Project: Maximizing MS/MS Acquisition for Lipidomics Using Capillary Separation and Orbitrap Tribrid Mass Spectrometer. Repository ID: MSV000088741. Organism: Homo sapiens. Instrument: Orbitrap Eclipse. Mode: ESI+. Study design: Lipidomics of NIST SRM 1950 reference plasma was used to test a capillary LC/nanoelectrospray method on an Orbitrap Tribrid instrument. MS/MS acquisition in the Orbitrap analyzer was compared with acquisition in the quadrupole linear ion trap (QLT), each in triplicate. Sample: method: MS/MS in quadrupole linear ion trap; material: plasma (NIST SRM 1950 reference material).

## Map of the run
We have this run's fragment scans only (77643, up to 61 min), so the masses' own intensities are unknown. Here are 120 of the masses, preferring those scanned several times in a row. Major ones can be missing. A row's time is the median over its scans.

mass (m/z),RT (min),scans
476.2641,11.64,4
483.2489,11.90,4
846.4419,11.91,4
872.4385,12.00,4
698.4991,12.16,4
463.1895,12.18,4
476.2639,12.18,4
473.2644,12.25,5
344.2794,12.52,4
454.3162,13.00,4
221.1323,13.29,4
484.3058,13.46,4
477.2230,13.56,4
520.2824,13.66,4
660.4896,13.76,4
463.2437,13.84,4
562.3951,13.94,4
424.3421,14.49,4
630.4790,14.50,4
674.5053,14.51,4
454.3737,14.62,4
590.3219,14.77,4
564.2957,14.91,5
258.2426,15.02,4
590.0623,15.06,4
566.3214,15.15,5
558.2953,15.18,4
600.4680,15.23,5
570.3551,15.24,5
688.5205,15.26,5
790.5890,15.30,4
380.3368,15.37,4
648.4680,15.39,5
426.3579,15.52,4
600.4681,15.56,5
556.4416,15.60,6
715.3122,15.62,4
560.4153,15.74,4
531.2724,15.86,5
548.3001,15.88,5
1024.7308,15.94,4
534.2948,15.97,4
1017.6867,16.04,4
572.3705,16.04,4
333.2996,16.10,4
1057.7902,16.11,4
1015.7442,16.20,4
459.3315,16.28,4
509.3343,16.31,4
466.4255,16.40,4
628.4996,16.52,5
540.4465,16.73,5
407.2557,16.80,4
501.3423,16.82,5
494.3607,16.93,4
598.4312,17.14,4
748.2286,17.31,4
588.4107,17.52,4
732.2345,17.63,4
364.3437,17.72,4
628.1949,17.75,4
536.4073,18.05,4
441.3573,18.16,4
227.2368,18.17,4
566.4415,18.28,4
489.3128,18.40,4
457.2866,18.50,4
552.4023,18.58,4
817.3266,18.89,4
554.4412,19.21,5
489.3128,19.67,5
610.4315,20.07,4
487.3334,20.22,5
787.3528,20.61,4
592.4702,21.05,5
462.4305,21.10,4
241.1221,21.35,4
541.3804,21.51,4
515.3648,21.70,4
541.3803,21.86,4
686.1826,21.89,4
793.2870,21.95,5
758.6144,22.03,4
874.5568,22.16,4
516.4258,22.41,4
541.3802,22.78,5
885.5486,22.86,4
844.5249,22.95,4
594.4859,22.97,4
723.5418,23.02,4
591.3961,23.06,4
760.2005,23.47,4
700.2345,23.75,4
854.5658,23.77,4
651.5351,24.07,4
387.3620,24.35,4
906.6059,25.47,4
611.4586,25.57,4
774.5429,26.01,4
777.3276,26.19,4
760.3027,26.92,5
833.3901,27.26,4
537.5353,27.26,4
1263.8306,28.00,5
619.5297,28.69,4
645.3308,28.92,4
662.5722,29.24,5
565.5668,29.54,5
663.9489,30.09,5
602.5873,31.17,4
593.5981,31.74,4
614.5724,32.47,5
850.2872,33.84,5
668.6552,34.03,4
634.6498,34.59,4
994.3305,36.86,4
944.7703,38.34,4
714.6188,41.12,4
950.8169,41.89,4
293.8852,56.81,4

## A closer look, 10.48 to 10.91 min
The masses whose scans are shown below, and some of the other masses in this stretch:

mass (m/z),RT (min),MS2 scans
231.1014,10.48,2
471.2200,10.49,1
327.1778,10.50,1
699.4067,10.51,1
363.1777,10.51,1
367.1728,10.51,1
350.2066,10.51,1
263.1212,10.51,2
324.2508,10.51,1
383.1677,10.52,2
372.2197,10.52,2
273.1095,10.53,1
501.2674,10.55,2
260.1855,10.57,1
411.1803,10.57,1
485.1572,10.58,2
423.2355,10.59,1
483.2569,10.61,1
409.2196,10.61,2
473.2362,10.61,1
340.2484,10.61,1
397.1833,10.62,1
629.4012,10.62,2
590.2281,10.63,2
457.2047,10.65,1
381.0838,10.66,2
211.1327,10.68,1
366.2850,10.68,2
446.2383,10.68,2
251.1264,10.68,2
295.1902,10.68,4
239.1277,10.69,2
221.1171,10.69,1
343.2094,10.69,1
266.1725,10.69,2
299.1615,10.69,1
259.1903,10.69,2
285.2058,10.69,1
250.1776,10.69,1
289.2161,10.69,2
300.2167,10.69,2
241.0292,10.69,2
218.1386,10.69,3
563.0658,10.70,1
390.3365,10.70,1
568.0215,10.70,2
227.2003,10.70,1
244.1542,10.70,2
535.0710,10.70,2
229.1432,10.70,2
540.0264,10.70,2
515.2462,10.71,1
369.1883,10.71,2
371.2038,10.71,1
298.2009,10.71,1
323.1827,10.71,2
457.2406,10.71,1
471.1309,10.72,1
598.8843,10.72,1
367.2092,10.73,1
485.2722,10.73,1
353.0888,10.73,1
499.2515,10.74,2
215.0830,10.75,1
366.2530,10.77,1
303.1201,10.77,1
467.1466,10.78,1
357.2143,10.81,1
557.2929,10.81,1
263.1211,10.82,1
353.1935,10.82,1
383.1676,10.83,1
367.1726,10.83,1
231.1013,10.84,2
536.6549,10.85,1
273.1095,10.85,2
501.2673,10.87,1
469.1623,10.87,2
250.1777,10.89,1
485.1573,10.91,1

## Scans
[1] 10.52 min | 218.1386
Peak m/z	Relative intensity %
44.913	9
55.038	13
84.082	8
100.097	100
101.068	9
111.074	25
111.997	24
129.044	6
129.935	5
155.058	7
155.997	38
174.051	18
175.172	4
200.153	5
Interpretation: Tentative composition C10H20NO4+.

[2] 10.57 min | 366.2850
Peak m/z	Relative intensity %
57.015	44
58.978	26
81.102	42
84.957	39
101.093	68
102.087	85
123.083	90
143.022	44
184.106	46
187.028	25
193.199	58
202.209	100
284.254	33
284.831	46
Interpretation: No confident formula. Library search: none.

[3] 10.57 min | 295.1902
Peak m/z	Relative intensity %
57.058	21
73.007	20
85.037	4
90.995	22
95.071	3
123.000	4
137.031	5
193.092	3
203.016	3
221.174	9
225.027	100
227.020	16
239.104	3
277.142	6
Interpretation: Reads as siloxane background ion. A better scan would help confirm this.

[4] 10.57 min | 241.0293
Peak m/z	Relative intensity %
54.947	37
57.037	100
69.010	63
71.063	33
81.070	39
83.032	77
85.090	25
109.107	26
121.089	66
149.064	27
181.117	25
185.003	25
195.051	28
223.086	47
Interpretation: No confident formula. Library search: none.

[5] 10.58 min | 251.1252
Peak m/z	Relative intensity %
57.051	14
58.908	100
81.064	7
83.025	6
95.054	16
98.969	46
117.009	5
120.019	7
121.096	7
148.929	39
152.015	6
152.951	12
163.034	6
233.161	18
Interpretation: Tentative composition C12H20NaO4+. Another ion of the same compound would help confirm this. Much of the strong signal is not assigned to this ion.

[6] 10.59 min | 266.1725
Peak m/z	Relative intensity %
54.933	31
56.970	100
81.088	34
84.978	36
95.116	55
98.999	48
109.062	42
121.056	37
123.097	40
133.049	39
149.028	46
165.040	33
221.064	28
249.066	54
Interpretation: No confident formula. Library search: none.

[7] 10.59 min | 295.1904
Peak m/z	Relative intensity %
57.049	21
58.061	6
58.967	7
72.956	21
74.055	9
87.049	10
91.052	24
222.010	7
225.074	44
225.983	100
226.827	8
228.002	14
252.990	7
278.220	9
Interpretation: Reads as siloxane background ion. A better scan would help confirm this.

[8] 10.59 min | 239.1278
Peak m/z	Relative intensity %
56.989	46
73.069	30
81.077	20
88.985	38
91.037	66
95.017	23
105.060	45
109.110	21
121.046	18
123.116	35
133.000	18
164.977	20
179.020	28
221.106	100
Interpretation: No confident formula. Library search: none.

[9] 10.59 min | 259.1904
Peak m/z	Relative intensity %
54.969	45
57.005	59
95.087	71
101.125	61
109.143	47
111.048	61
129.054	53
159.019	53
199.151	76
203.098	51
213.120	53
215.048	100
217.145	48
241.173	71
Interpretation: Tentative composition C14H27O4+. Much of the strong signal is not assigned to this ion.

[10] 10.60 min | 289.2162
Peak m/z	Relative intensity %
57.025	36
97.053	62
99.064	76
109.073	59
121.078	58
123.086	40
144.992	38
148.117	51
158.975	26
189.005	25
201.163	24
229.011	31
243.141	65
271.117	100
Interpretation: Tentative composition C19H29O2+. Much of the strong signal is not assigned to this ion.

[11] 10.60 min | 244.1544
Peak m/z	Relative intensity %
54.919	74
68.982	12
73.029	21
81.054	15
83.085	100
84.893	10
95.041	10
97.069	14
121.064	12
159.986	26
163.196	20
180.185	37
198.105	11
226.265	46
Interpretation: Tentative composition C12H22NO4+. Much of the strong signal is not assigned to this ion.

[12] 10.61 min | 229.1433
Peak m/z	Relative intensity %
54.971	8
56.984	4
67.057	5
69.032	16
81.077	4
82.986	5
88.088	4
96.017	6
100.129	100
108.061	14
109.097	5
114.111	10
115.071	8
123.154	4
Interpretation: Tentative composition C12H21O4+. Another ion of the same compound would help confirm this. Much of the strong signal is not assigned to this ion.

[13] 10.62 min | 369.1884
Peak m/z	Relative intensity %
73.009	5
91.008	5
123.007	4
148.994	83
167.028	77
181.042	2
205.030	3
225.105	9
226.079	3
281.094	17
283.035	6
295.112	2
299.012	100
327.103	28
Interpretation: Reads as siloxane background ion. A better scan would help confirm this.

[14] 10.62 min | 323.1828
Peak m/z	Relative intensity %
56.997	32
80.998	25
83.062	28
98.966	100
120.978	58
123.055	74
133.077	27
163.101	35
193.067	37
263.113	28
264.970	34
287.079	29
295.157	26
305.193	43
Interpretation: No confident formula. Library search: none.

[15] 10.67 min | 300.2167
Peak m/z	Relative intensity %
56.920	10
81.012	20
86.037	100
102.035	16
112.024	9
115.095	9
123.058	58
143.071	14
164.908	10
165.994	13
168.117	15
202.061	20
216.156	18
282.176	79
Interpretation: Tentative composition C16H30NO4+. A better scan would help confirm this. Much of the strong signal is not assigned to this ion.

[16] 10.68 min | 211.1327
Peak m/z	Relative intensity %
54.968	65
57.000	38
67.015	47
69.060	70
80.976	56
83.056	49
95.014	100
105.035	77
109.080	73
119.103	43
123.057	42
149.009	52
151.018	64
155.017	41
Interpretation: No confident formula. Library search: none.

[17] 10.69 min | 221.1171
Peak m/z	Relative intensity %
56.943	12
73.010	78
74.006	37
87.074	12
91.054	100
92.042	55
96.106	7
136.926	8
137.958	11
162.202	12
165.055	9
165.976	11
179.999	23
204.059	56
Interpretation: Tentative composition C13H17O3+. Much of the strong signal is not assigned to this ion.

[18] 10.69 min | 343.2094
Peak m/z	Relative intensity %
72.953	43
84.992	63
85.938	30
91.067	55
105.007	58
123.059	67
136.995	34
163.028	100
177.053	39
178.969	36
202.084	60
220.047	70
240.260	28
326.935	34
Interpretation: No confident formula. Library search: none.

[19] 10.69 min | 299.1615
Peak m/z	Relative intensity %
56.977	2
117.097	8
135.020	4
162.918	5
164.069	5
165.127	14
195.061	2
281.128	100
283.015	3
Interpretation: Tentative composition C17H24NaO3+. Another ion of the same compound would help confirm this. Much of the strong signal is not assigned to this ion.

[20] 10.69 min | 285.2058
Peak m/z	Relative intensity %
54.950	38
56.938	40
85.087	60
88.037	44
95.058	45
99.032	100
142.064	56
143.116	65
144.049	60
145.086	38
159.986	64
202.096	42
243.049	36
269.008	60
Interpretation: No confident formula. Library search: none.

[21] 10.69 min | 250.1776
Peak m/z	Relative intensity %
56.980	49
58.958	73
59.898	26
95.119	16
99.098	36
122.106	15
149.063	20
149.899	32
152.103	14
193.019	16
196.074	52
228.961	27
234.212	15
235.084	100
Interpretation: Tentative composition C13H25NNaO2+. Another ion of the same compound would help confirm this. Much of the strong signal is not assigned to this ion.

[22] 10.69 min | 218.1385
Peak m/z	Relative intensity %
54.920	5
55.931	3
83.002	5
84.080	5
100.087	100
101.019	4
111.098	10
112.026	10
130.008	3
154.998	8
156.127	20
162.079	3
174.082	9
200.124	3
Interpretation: Tentative composition C10H20NO4+.
Peaks: 84.080 C5H10N+ loss of C5H10O4

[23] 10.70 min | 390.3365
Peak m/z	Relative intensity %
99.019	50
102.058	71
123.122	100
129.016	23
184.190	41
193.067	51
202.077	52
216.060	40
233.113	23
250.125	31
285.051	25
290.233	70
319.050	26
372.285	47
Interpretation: Tentative composition C25H44NO2+. A better scan would help confirm this.

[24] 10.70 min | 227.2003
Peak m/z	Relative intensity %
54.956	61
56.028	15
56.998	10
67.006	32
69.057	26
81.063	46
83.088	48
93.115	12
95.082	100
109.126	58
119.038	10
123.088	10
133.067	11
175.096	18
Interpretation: Tentative composition C14H27O2+. This spectrum alone may not be enough to confirm it. Much of the strong signal is not assigned to this ion.

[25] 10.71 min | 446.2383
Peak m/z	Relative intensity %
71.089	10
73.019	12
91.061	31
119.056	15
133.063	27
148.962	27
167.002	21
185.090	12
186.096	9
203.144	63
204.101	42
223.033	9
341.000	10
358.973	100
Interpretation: Tentative composition C21H36NO9+. A better scan would help confirm this. Much of the strong signal is not assigned to this ion.

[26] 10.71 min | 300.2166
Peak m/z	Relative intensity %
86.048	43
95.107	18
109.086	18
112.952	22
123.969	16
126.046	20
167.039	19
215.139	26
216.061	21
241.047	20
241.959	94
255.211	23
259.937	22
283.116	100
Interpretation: Tentative composition C16H30NO4+. A better scan would help confirm this. Much of the strong signal is not assigned to this ion.

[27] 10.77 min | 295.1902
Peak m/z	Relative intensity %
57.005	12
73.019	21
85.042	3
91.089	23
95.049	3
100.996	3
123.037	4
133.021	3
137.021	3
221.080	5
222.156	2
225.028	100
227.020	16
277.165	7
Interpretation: Reads as siloxane background ion. A better scan would help confirm this.

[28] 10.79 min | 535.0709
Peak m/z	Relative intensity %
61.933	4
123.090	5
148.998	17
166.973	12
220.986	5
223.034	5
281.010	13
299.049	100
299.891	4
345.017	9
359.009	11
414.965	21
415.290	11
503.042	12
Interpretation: Losses from the precursor: CH4O to 503.042. No confident formula. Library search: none.

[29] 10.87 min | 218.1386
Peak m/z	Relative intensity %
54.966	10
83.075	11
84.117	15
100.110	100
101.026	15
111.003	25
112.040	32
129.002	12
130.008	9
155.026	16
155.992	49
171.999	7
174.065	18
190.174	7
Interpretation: Tentative composition C10H20NO4+. Much of the strong signal is not assigned to this ion.

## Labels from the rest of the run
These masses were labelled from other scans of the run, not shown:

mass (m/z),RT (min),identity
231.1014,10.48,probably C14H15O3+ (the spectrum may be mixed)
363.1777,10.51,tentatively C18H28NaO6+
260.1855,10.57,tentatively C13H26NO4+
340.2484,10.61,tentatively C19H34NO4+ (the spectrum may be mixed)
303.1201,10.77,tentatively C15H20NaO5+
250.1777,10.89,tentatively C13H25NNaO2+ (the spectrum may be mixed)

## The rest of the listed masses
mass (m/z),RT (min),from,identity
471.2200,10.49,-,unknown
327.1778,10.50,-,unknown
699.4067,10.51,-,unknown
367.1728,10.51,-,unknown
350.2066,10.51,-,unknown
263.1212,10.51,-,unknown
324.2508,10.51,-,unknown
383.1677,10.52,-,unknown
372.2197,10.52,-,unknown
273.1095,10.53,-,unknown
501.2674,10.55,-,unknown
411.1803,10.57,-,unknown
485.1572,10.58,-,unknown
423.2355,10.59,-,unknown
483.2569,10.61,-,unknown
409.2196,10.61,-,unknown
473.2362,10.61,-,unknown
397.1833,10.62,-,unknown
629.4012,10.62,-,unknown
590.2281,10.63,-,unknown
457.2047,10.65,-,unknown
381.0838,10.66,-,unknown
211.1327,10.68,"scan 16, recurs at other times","unknown (perhaps background, or a peak's tail)"
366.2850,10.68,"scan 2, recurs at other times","unknown (perhaps background, or a peak's tail)"
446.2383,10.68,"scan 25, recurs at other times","tentatively C21H36NO9+ (the spectrum may be mixed) (perhaps background, or a peak's tail)"
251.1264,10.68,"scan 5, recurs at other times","tentatively C12H20NaO4+ (the spectrum may be mixed) (perhaps background, or a peak's tail)"
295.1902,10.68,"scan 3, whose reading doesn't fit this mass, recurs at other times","unknown (perhaps background, or a peak's tail)"
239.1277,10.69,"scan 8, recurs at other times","unknown (perhaps background, or a peak's tail)"
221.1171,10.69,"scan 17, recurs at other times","tentatively C13H17O3+ (the spectrum may be mixed) (perhaps background, or a peak's tail)"
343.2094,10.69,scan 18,unknown
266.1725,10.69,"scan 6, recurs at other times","unknown (perhaps background, or a peak's tail)"
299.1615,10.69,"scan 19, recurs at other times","tentatively C17H24NaO3+ (the spectrum may be mixed) (perhaps background, or a peak's tail)"
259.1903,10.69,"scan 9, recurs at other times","tentatively C14H27O4+ (the spectrum may be mixed) (perhaps background, or a peak's tail)"
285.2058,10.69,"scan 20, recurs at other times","unknown (perhaps background, or a peak's tail)"
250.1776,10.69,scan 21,tentatively C13H25NNaO2+ (the spectrum may be mixed)
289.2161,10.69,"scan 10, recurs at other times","tentatively C19H29O2+ (the spectrum may be mixed) (perhaps background, or a peak's tail)"
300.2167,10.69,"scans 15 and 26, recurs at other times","tentatively C16H30NO4+ (the spectrum may be mixed) (perhaps background, or a peak's tail)"
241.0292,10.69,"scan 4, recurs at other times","unknown (perhaps background, or a peak's tail)"
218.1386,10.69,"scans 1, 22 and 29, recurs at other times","tentatively C10H20NO4+ (perhaps background, or a peak's tail)"
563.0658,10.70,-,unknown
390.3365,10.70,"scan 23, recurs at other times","tentatively C25H44NO2+ (perhaps background, or a peak's tail)"
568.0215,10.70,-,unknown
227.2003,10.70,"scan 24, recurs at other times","tentatively C14H27O2+ (the spectrum may be mixed) (perhaps background, or a peak's tail)"
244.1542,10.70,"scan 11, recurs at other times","tentatively C12H22NO4+ (the spectrum may be mixed) (perhaps background, or a peak's tail)"
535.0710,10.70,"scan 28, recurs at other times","unknown (perhaps background, or a peak's tail)"
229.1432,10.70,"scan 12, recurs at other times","tentatively C12H21O4+ (the spectrum may be mixed) (perhaps background, or a peak's tail)"
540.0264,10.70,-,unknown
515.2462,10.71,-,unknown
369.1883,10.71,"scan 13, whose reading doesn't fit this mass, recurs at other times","unknown (perhaps background, or a peak's tail)"
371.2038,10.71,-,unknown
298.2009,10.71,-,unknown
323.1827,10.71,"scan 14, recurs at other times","unknown (perhaps background, or a peak's tail)"
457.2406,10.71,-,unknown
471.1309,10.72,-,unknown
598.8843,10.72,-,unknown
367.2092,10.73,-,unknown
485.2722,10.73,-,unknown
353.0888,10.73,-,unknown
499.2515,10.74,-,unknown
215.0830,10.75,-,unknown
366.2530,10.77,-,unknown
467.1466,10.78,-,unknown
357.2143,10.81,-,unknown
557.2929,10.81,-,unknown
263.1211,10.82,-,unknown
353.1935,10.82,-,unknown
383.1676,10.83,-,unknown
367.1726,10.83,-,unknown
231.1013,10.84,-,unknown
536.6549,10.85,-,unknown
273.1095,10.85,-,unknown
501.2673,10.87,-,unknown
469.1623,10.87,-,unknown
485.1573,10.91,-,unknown